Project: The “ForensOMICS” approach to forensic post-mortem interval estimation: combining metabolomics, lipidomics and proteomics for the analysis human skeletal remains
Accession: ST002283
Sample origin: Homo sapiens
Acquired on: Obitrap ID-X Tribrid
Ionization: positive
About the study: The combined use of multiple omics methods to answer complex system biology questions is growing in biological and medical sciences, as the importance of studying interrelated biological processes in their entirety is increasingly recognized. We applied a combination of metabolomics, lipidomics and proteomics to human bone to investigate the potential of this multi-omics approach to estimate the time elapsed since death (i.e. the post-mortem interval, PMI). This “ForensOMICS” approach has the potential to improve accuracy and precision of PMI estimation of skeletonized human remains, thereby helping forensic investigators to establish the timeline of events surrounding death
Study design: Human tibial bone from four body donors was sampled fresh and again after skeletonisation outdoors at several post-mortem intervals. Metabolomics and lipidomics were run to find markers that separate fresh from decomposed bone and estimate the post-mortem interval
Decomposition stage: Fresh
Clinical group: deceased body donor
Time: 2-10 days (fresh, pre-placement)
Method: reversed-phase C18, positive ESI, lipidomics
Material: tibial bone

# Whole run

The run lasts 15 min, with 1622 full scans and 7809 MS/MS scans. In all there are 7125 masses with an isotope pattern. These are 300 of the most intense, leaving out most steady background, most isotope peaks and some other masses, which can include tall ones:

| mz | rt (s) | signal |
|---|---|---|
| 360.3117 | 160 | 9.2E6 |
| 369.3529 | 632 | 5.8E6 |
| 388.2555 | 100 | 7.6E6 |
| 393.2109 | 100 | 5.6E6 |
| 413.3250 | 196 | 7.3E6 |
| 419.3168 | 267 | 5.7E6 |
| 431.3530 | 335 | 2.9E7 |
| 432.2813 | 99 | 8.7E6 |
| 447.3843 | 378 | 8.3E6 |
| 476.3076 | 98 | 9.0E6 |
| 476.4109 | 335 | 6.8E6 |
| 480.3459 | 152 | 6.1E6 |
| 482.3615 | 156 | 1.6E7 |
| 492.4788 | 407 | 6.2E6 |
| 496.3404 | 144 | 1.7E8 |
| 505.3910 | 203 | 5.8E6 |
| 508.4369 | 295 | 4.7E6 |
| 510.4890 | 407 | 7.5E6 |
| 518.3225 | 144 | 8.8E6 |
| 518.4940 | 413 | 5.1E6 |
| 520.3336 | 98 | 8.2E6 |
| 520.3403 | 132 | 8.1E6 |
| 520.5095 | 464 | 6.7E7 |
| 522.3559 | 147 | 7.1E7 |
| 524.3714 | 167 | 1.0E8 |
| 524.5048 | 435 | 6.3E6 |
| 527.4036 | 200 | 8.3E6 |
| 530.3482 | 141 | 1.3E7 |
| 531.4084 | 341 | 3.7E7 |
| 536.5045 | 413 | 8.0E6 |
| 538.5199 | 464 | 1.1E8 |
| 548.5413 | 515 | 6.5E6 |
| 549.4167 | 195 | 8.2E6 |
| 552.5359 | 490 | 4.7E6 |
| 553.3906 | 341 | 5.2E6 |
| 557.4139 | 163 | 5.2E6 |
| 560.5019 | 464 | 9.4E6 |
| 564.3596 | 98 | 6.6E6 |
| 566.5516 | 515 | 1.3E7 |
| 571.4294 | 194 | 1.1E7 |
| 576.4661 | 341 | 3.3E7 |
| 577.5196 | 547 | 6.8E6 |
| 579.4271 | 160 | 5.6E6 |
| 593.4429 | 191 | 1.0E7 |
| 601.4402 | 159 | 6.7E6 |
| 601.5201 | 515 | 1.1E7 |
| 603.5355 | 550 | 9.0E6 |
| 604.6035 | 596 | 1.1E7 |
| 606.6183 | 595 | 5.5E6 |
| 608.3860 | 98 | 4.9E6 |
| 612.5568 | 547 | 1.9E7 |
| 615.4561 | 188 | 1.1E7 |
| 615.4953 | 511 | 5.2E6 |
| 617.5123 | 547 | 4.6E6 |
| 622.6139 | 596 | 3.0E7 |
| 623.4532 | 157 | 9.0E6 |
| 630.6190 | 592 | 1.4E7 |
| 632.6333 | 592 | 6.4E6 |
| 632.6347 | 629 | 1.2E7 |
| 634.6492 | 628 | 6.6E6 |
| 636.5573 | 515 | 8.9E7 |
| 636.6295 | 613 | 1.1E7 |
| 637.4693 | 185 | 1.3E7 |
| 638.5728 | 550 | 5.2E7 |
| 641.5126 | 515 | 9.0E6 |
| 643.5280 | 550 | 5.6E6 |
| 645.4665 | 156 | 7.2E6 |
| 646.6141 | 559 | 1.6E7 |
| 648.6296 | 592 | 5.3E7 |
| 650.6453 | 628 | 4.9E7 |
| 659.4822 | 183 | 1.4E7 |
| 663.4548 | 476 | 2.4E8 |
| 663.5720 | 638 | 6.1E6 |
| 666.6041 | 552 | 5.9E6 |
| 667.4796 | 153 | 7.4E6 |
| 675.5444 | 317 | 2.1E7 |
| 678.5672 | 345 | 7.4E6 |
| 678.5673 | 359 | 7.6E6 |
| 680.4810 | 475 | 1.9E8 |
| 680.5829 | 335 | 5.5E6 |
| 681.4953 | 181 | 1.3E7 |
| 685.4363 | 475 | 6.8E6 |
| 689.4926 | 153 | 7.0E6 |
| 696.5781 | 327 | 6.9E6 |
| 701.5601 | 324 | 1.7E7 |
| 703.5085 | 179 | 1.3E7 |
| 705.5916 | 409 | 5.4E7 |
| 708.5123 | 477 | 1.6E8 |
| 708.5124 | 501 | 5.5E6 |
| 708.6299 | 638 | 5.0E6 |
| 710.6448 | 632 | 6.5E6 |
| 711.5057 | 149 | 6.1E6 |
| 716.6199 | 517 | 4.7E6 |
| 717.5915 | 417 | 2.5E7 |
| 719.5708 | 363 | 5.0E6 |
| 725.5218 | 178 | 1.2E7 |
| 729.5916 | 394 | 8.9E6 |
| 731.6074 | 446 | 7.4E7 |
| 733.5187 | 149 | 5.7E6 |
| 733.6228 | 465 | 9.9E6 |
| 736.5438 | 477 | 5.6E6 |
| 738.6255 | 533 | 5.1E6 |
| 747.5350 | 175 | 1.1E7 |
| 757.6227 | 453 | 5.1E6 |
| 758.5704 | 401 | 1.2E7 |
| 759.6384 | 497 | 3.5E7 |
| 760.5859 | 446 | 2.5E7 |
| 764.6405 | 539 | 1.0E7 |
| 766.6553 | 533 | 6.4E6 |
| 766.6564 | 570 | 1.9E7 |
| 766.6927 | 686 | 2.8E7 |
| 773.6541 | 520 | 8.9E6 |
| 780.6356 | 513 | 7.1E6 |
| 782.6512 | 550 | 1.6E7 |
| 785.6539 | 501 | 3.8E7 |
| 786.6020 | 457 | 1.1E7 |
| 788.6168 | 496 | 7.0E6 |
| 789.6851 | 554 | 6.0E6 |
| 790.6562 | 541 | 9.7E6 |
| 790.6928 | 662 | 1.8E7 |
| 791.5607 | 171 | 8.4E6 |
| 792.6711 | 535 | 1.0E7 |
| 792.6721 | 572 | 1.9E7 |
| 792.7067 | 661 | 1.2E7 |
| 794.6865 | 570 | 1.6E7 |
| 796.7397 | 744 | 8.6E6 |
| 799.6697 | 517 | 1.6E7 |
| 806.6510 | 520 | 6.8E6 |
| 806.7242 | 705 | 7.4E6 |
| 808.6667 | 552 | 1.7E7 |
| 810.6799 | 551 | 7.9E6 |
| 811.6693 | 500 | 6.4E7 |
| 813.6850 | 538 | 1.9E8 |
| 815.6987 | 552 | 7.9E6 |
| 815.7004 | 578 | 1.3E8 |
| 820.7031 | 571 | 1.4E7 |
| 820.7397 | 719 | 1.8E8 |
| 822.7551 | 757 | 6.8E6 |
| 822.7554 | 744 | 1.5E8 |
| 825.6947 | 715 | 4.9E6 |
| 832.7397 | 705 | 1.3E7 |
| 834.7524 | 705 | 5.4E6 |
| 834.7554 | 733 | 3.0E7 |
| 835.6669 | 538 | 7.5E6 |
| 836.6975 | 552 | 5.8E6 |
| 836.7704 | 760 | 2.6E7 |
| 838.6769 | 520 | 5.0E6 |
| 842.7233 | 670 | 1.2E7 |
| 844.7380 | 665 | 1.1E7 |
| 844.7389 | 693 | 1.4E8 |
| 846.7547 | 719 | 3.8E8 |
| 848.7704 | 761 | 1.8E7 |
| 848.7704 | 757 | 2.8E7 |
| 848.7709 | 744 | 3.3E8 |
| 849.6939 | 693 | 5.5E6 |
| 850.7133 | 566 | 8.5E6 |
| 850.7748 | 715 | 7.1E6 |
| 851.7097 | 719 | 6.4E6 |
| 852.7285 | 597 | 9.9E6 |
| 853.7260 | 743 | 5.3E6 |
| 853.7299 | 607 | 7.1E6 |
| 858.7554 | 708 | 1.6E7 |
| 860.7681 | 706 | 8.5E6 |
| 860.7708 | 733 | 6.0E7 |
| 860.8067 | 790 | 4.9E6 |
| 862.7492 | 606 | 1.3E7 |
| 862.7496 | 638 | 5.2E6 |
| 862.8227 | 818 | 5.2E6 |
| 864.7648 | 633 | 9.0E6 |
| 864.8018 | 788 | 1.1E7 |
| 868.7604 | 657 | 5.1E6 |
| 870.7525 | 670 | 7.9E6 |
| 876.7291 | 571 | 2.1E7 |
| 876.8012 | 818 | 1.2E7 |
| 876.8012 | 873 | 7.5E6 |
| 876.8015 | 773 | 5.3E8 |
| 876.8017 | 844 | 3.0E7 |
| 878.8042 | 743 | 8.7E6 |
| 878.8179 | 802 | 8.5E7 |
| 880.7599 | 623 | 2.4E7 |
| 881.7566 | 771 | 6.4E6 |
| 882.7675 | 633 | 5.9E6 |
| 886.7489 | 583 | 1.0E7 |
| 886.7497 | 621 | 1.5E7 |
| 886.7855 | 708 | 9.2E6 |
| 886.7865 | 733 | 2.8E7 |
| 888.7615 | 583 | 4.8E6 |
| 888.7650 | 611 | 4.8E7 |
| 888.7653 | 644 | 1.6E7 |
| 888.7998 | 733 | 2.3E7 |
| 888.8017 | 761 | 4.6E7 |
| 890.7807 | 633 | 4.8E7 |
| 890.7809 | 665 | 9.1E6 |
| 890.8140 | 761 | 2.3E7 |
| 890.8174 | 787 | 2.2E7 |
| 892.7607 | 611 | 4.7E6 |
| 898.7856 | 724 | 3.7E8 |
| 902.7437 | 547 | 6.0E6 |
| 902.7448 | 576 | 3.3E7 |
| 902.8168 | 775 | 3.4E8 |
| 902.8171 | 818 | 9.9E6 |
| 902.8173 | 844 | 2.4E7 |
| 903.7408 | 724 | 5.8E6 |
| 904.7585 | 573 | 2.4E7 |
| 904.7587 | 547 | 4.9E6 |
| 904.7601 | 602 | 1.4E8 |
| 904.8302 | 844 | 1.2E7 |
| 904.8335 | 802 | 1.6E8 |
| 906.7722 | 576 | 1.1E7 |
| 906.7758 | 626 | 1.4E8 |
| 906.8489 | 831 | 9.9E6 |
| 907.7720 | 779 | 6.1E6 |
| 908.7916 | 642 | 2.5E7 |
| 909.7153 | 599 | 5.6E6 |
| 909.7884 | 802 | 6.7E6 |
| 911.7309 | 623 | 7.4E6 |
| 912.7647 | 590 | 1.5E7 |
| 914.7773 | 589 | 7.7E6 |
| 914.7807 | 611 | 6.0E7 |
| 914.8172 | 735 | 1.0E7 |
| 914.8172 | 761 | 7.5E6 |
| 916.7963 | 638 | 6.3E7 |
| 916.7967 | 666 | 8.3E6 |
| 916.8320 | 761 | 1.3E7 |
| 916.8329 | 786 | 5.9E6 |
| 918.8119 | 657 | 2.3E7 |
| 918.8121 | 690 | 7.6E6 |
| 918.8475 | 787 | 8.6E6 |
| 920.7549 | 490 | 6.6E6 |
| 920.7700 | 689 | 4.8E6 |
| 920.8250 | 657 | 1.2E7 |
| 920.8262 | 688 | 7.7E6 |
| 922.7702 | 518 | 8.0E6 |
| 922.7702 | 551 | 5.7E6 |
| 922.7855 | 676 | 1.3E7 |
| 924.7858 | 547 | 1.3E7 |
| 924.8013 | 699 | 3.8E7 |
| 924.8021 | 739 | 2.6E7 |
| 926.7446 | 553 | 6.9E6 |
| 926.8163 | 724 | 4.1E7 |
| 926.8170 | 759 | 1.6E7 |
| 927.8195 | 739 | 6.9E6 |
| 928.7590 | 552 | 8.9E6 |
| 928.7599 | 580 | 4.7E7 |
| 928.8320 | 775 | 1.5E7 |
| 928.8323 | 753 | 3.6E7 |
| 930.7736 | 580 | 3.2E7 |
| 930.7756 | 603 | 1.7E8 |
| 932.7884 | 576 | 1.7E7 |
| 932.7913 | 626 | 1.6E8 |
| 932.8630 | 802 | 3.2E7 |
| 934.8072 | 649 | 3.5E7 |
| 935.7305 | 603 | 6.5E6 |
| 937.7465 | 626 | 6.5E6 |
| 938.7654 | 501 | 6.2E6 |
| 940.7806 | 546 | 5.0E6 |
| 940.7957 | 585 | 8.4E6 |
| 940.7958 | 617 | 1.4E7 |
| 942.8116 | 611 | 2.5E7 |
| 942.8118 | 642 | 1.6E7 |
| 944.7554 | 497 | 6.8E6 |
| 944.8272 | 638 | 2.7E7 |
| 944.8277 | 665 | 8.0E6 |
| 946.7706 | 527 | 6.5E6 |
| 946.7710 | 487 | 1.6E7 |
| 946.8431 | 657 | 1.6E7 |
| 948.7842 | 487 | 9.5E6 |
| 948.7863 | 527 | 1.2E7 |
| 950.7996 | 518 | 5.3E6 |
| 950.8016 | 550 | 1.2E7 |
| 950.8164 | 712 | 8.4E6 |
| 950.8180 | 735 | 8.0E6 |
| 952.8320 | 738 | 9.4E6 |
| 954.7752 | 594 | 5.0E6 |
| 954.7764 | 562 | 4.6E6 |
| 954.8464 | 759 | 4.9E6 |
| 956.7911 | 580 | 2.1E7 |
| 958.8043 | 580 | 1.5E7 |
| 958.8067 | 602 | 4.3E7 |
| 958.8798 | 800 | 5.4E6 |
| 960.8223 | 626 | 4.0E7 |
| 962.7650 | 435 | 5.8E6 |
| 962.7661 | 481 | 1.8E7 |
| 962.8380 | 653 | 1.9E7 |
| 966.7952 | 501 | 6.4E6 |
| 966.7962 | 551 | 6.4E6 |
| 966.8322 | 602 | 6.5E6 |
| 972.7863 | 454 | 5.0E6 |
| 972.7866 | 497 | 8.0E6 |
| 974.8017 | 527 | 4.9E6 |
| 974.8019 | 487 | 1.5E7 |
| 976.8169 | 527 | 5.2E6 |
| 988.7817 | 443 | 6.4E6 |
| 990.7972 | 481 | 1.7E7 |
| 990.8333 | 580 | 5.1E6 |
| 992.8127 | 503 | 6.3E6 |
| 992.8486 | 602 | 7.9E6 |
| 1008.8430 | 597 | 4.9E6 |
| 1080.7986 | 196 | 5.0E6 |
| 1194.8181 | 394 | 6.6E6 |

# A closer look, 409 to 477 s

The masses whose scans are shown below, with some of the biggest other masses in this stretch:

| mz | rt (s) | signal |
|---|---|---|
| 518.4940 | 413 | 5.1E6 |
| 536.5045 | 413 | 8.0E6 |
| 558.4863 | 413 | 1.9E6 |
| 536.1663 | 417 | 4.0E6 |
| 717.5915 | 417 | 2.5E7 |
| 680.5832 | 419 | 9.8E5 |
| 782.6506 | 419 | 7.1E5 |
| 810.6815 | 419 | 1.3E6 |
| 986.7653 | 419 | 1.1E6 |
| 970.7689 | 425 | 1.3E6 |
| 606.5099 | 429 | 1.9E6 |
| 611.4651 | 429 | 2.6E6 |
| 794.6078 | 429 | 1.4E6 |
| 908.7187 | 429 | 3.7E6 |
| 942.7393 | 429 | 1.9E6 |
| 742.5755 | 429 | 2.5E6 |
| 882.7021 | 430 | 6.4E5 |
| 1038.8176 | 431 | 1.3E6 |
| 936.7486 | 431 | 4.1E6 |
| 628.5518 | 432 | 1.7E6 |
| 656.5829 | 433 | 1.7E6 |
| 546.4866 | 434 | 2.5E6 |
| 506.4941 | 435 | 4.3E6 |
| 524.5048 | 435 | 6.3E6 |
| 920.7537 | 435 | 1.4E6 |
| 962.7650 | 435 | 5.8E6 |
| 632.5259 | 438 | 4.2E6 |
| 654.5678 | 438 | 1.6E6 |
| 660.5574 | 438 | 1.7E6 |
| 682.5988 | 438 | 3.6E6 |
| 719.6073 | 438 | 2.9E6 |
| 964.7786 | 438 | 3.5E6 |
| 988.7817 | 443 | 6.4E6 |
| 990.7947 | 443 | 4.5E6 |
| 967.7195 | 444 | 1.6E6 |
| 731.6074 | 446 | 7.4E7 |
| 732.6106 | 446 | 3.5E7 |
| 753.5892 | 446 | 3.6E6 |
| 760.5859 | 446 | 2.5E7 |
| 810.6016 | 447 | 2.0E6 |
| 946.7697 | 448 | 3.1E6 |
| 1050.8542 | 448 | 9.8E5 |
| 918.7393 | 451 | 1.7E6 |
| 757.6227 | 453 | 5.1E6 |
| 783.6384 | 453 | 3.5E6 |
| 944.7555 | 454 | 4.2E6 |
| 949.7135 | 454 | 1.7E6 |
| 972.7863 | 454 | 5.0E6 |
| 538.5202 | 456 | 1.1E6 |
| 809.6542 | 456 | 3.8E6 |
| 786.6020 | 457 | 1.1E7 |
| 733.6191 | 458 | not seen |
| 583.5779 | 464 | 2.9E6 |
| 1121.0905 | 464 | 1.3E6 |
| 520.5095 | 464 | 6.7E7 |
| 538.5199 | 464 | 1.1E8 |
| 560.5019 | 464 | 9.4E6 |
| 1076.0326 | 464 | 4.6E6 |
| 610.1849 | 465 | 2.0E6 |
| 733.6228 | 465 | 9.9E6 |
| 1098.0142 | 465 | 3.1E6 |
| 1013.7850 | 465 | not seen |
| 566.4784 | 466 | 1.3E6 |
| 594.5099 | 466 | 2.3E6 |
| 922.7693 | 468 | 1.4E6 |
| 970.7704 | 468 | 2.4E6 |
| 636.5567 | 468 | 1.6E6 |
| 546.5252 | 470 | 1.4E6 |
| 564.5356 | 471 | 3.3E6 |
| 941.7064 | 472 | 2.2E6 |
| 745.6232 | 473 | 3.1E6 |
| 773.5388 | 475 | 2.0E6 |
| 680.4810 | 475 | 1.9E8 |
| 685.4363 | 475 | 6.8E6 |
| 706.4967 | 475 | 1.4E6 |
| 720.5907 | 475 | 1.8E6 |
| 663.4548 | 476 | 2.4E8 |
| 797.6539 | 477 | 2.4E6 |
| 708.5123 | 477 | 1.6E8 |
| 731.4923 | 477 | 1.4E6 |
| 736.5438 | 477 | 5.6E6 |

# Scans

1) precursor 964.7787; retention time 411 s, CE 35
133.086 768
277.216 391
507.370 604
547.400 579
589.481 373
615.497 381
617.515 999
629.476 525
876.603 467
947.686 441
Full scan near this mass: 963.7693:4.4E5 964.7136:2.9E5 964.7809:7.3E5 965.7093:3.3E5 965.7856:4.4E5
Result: Low-mass fragments fit 133.086 C6H13O3+. No formula scored well. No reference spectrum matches.

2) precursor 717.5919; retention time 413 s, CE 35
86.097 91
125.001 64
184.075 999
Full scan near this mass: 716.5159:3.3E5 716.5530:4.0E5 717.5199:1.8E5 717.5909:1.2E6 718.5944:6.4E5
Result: A weak lead: SM 35:1;O2, C40H82N2O6P, [M]+.
Peak assignments: 86.097: C5H12N+; 125.001: C2H6O4P+; 184.075: C12H10NO+

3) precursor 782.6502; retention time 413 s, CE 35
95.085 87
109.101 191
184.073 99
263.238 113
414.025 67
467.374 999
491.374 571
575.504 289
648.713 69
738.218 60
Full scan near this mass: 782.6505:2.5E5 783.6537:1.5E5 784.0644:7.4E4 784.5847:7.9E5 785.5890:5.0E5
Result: Ion formula probably C46H88NO8+.
Peak assignments: 95.085: C7H11+; 109.101: C8H13+; 263.238: C18H31O+; 467.374: C28H51O5+; 575.504: C37H67O4+

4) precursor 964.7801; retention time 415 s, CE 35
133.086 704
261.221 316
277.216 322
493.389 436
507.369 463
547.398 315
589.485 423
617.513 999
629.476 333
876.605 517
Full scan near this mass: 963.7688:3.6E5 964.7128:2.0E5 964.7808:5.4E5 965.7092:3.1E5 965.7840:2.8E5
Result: Low-mass fragments fit 133.086 C6H13O3+. No formula scored well. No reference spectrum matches.

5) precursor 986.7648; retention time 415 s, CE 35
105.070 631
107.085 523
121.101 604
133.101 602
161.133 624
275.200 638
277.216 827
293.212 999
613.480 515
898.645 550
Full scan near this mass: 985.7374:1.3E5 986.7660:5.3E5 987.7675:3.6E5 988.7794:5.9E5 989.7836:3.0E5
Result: Low-mass fragments fit 161.133 C12H17+, 133.101 C10H13+, 121.101 C9H13+, 107.085 C8H11+, 105.070 C8H9+. No formula scored well. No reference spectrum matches.

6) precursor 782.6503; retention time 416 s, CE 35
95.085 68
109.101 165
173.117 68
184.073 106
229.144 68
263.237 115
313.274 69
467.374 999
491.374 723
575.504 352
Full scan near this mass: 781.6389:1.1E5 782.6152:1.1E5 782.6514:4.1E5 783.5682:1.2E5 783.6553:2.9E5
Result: Ion formula probably C46H88NO8+.
Peak assignments: 95.085: C7H11+; 109.101: C8H13+; 173.117: C9H17O3+; 229.144: C12H21O4+; 263.237: C18H31O+; 313.274: C19H37O3+; 467.374: C28H51O5+; 575.504: C37H67O4+

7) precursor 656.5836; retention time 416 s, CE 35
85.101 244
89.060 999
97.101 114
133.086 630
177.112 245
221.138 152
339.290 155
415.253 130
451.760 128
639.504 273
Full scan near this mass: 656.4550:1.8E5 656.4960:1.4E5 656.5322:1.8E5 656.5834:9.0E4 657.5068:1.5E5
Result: Ion formula probably C39H78NO6+. The spectrum may be mixed.
Peak assignments: 85.101: C6H13+; 97.101: C7H13+; 339.290: C21H39O3+

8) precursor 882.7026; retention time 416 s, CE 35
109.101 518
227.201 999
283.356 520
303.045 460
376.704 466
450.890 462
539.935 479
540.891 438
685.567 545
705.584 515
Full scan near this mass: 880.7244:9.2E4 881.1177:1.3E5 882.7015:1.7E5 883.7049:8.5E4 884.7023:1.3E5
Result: Low-mass fragments fit 109.101 C8H13+. No formula scored well. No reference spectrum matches.

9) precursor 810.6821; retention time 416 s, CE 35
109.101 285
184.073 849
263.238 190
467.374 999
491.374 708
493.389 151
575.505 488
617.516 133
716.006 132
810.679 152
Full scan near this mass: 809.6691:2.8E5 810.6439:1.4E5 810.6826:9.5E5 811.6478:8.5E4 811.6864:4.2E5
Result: Low-mass fragments fit 109.101 C8H13+. No formula scored well. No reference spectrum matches.

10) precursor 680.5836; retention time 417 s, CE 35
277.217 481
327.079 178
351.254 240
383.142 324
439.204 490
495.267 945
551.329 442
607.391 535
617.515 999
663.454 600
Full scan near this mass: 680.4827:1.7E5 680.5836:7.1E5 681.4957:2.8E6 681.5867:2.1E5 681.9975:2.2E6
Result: Ion formula probably C41H78NO6+.

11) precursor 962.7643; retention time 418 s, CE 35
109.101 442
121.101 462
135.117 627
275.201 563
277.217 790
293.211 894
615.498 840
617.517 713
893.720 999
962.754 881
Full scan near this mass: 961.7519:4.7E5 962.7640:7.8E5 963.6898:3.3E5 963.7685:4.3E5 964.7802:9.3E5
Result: Low-mass fragments fit 135.117 C10H15+, 121.101 C9H13+, 109.101 C8H13+. No formula scored well. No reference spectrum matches.

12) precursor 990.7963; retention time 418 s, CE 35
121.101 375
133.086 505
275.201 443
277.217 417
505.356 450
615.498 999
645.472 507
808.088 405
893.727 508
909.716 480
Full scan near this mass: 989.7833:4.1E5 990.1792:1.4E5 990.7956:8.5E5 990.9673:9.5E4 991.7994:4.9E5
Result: Low-mass fragments fit 133.086 C6H13O3+, 121.101 C9H13+. No formula scored well. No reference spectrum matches.

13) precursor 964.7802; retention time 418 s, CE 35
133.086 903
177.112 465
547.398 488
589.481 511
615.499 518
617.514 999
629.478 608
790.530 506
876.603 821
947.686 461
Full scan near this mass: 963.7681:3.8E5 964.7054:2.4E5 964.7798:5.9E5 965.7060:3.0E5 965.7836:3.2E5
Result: Low-mass fragments fit 133.086 C6H13O3+. No formula scored well. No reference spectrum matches.

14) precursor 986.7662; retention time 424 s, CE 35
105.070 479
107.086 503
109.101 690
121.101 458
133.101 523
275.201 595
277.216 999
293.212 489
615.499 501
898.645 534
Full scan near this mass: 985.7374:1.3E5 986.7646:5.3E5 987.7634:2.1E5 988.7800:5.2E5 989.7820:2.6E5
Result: Low-mass fragments fit 133.101 C10H13+, 121.101 C9H13+, 109.101 C8H13+, 107.086 C8H11+, 105.070 C8H9+. No formula scored well. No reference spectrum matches.

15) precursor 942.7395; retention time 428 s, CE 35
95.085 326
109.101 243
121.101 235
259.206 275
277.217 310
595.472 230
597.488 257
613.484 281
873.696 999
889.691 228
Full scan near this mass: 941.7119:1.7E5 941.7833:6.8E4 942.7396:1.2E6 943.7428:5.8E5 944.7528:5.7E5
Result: Low-mass fragments fit 121.101 C9H13+, 109.101 C8H13+, 95.085 C7H11+. No formula scored well. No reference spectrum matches.

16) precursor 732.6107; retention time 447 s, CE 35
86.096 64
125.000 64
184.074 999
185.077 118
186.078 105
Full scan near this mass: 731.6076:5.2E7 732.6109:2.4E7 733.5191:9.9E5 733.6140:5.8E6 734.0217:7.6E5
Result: The ion is C41H84N2O6P+. The selected precursor is its M+1 isotope peak.

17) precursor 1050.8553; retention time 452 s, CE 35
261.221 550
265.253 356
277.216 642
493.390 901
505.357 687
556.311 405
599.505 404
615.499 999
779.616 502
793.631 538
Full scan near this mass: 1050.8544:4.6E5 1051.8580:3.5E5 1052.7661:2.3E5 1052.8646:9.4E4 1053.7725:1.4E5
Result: No formula scored well. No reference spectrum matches.

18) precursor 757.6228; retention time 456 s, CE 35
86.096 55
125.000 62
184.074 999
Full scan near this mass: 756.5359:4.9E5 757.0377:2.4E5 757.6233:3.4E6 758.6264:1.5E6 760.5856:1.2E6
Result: Lipid SM 38:2;O2 (C43H85N2O6P, [M+H]+); chains and positions are not fixed.
Peak assignments: 86.096: C5H12N+; 125.000: C2H6O4P+; 184.074: C5H15NO4P+

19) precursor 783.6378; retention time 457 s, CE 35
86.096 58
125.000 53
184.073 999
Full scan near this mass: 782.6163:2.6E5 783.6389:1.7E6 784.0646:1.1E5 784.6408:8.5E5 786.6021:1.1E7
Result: Likely formula C45H87N2O6P ([M+H]+, ion C45H88N2O6P+). Class: Sphingolipids.
Peak assignments: 86.096: C5H12N+; 125.000: C2H6O4P+; 184.073: C5H15NO4P+

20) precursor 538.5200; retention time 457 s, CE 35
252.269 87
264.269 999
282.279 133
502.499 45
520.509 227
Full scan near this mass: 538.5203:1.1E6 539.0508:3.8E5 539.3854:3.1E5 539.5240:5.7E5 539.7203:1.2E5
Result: [M+H]+ of Cer 18:1;O2/16:0, C34H67NO3 (rule-based lipid annotation).
Peak assignments: 252.269: C17H34N+; 264.269: C18H34N+; 282.279: C18H36NO+; 502.499: C34H64NO+ loss of 2 H2O; 520.509: C34H66NO2+ loss of H2O

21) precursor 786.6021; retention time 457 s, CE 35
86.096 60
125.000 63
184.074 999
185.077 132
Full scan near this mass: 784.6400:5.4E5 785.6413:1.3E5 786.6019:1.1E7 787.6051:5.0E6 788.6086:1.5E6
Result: The ion is C44H85NO8P+. Class: Glycerophospholipids.
Peak assignments: 86.096: C5H12N+; 125.000: C2H6O4P+; 184.074: C5H15NO4P+

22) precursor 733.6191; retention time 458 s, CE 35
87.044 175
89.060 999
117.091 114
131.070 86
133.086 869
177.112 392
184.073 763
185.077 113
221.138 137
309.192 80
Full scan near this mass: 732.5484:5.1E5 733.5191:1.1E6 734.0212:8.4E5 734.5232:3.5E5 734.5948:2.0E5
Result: Lipid: SM 36:0;O2 (C41H85N2O6P, [M+H]+). Sum composition; the individual chains are not resolved.
Peak assignments: 87.044: C4H7O2+; 117.091: C6H13O2+; 131.070: C6H11O3+; 184.073: C5H15NO4P+

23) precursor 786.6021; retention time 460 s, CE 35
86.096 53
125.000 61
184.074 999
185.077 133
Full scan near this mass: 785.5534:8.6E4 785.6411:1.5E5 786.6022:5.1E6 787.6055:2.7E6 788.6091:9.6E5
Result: The ion is C44H85NO8P+. Class: Glycerophospholipids.
Peak assignments: 86.096: C5H12N+; 125.000: C2H6O4P+; 184.074: C5H15NO4P+

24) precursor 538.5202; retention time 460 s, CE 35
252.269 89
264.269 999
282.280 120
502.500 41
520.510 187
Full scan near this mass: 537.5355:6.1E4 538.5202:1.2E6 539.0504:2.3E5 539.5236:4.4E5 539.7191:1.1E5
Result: Lipid: Cer 18:1;O2/16:0 (C34H67NO3, [M+H]+).
Peak assignments: 252.269: C17H34N+; 264.269: C18H34N+; 282.280: C18H36NO+; 502.500: C34H64NO+ loss of 2 H2O; 520.510: C34H66NO2+ loss of H2O

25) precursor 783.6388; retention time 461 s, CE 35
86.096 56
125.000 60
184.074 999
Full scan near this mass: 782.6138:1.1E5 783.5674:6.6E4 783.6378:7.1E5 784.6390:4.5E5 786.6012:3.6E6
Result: Likely formula C45H87N2O6P ([M+H]+, ion C45H88N2O6P+). Class: Sphingolipids.
Peak assignments: 86.096: C5H12N+; 125.000: C2H6O4P+; 184.074: C5H15NO4P+

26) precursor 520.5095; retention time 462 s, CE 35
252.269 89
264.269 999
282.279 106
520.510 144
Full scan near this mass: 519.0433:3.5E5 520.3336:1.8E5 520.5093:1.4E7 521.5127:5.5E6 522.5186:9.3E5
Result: Elutes with scan 24, and the two masses fit one molecule, C34H67NO3, as [M+H]+ there and [M+H-H2O]+ here. The ion is then C34H66NO2+.
Peak assignments: 252.269: C17H34N+; 264.269: C18H34N+; 282.279: C18H36NO+; 520.510: C34H66NO2+ precursor

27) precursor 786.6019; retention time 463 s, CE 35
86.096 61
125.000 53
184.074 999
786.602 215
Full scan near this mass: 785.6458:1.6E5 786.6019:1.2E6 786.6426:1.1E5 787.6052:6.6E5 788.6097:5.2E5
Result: The ion is C44H85NO8P+.
Peak assignments: 86.096: C5H12N+; 125.000: C2H6O4P+; 184.074: C5H15NO4P+; 786.602: C44H85NO8P+ precursor

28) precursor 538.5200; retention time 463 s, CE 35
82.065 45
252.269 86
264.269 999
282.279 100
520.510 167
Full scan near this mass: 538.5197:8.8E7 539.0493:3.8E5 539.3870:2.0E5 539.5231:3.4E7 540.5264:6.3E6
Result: ceramide; Cer 18:1;O2/16:0; C34H67NO3; [M+H]+.
Peak assignments: 82.065: C5H8N+; 252.269: C17H34N+; 264.269: C18H34N+; 282.279: C18H36NO+; 520.510: C34H66NO2+ loss of H2O

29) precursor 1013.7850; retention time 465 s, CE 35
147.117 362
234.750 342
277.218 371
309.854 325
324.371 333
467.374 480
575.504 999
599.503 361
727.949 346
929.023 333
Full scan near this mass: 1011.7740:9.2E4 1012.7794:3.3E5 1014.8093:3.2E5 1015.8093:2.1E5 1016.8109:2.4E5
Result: Low-mass fragments fit 147.117 C11H15+. No formula scored well. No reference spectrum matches.

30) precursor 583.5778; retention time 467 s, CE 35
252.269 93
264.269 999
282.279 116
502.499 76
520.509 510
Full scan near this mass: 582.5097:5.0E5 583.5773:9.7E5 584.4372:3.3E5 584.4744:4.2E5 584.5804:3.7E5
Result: The ion is C36H75N2O3+. Class: Sphingolipids.
Peak assignments: 252.269: C17H34N+; 264.269: C18H34N+; 282.279: C18H36NO+; 502.499: C34H64NO+; 520.509: C34H66NO2+

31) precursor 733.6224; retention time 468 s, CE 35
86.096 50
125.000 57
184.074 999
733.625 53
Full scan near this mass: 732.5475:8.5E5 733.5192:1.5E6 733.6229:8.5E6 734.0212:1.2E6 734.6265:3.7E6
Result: Likely formula C41H85N2O6P ([M+H]+, ion C41H86N2O6P+). Class: Sphingolipids.
Peak assignments: 86.096: C5H12N+; 125.000: C2H6O4P+; 184.074: C5H15NO4P+; 733.625: C41H86N2O6P+ precursor

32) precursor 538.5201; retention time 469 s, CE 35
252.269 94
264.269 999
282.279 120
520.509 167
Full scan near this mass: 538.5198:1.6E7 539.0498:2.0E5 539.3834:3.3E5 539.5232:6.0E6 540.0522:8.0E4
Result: The fragments point to ceramide: Cer 18:1;O2/16:0, C34H67NO3, [M+H]+. Double-bond positions are not determined.
Peak assignments: 252.269: C17H34N+; 264.269: C18H34N+; 282.279: C18H36NO+; 520.509: C34H66NO2+ loss of H2O

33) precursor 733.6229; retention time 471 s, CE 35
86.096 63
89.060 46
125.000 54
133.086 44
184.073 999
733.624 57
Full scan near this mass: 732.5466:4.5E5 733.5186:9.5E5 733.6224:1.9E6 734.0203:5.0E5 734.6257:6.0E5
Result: SM 36:0;O2, C41H85N2O6P, [M+H]+; sphingomyelin by its class-specific fragments.
Peak assignments: 86.096: C5H12N+; 125.000: C2H6O4P+; 184.073: C5H15NO4P+; 733.624: C41H86N2O6P+ precursor

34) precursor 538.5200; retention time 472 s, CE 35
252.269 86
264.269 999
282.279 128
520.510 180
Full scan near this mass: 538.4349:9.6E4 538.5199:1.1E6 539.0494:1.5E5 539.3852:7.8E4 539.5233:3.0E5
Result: Fragments are those of a ceramide. Mass fits Cer 18:1;O2/16:0, C34H67NO3, as [M+H]+.
Peak assignments: 252.269: C17H34N+; 264.269: C18H34N+; 282.279: C18H36NO+; 520.510: C34H66NO2+ loss of H2O

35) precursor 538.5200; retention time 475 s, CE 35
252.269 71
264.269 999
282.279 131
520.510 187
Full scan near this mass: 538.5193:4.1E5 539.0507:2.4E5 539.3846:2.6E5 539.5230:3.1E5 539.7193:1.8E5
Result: Cer 18:1;O2/16:0, C34H67NO3, [M+H]+; ceramide by its class-specific fragments.
Peak assignments: 252.269: C17H34N+; 264.269: C18H34N+; 282.279: C18H36NO+; 520.510: C34H66NO2+ loss of H2O

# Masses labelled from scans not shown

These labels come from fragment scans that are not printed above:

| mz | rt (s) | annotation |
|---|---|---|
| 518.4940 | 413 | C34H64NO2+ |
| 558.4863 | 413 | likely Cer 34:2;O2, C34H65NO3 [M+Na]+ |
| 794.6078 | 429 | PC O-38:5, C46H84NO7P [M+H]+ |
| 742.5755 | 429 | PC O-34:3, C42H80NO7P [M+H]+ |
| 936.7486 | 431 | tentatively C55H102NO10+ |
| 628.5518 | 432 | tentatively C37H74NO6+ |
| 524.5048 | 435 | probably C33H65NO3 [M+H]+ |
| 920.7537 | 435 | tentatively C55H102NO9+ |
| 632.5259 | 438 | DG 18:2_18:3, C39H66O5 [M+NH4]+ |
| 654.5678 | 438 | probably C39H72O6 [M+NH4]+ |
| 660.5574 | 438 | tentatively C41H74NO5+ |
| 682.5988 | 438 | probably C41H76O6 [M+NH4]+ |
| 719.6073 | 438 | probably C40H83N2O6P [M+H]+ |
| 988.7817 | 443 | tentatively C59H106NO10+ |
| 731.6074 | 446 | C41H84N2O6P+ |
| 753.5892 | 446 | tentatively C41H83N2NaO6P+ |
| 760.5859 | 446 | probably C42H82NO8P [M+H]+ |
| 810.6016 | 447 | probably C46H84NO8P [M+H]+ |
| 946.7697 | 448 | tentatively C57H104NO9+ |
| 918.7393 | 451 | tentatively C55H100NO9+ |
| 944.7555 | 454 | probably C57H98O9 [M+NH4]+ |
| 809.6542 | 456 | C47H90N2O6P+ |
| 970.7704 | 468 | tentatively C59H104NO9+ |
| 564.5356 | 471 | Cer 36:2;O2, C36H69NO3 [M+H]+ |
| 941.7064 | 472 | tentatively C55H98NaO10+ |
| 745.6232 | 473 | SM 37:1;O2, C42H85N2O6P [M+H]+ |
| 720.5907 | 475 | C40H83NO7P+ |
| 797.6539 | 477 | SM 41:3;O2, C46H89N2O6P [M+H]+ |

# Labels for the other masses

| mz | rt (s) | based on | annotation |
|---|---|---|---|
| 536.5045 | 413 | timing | probably [M+H]+ of the molecule that gives 558.4863 (likely Cer 34:2;O2) |
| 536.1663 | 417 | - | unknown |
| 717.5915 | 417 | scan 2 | tentatively SM 35:1;O2, C40H82N2O6P [M]+ |
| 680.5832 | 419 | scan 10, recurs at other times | tentatively C41H78NO6+ (perhaps background, or a peak's tail) |
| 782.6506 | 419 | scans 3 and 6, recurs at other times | tentatively C46H88NO8+ (perhaps background, or a peak's tail) |
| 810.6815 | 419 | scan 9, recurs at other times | unknown (perhaps background, or a peak's tail) |
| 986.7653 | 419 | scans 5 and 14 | unknown |
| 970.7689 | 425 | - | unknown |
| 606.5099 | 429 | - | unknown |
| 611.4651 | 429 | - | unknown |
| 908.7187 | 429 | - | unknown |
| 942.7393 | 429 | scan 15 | unknown |
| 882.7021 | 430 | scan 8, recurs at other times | unknown (perhaps background, or a peak's tail) |
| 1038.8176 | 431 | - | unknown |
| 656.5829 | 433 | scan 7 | tentatively C39H78NO6+ (the spectrum may be mixed) |
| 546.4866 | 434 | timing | probably [M+Na]+ of the molecule that gives 524.5048 (C33H65NO3) |
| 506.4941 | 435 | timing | probably [M+H-H2O]+ of the molecule that gives 524.5048 (C33H65NO3) |
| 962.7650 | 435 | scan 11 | unknown |
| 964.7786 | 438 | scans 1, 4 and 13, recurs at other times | unknown (perhaps background, or a peak's tail) |
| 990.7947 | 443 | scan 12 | unknown |
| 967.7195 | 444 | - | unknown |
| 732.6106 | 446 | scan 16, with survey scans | probably an isotope peak of 731.6074 |
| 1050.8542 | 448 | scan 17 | unknown |
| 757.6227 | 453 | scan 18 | SM 38:2;O2, C43H85N2O6P [M+H]+ |
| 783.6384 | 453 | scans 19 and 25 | probably C45H87N2O6P [M+H]+ |
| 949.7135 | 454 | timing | probably [M+Na]+ of the molecule that gives 944.7555 (C57H98O9) |
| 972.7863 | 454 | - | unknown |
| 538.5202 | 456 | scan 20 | Cer 18:1;O2/16:0, C34H67NO3 [M+H]+ |
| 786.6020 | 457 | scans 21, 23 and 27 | C44H85NO8P+ |
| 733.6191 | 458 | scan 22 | SM 36:0;O2, C41H85N2O6P [M+H]+ (not in the survey scan, so doubtful) |
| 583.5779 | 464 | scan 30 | C36H75N2O3+ |
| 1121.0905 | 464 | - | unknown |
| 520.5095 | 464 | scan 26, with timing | probably [M+H-H2O]+ of the molecule that gives 538.5199 (Cer 18:1;O2/16:0) |
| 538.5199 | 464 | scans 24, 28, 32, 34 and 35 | Cer 18:1;O2/16:0, C34H67NO3 [M+H]+ |
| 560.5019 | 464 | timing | probably [M+Na]+ of the molecule that gives 538.5199 (Cer 18:1;O2/16:0) |
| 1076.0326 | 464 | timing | probably [2M+H]+ of the molecule that gives 538.5199 (Cer 18:1;O2/16:0) |
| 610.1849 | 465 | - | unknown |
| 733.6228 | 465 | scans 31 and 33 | SM 36:0;O2, C41H85N2O6P [M+H]+ |
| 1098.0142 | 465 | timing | probably [2M+Na]+ of the molecule that gives 538.5199 (Cer 18:1;O2/16:0) |
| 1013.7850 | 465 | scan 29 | unknown |
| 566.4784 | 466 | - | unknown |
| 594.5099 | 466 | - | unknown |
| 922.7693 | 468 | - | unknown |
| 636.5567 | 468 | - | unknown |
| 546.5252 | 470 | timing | probably [M+H-H2O]+ of the molecule that gives 564.5356 (Cer 36:2;O2) |
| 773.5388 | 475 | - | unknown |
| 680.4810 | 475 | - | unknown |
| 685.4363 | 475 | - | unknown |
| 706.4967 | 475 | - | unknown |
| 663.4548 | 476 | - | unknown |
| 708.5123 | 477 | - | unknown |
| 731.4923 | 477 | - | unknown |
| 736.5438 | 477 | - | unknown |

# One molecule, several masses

- At 413 s, 2 masses probably come from one molecule, likely Cer 34:2;O2 (C34H65NO3): 558.4863 [M+Na]+ and 536.5045 [M+H]+.
- At 435 s, 3 masses probably come from one molecule, C33H65NO3: 524.5048 [M+H]+, 546.4866 [M+Na]+ and 506.4941 [M+H-H2O]+.
- At 454 s, 2 masses probably come from one molecule, C57H98O9: 944.7555 [M+NH4]+ and 949.7135 [M+Na]+.
- At 464 s, 5 masses probably come from one molecule, Cer 18:1;O2/16:0 (C34H67NO3): 538.5199 [M+H]+, 560.5019 [M+Na]+, 520.5095 [M+H-H2O]+, 1076.0326 [2M+H]+ and 1098.0142 [2M+Na]+.
- At 471 s, 2 masses probably come from one molecule, Cer 36:2;O2 (C36H69NO3): 564.5356 [M+H]+ and 546.5252 [M+H-H2O]+.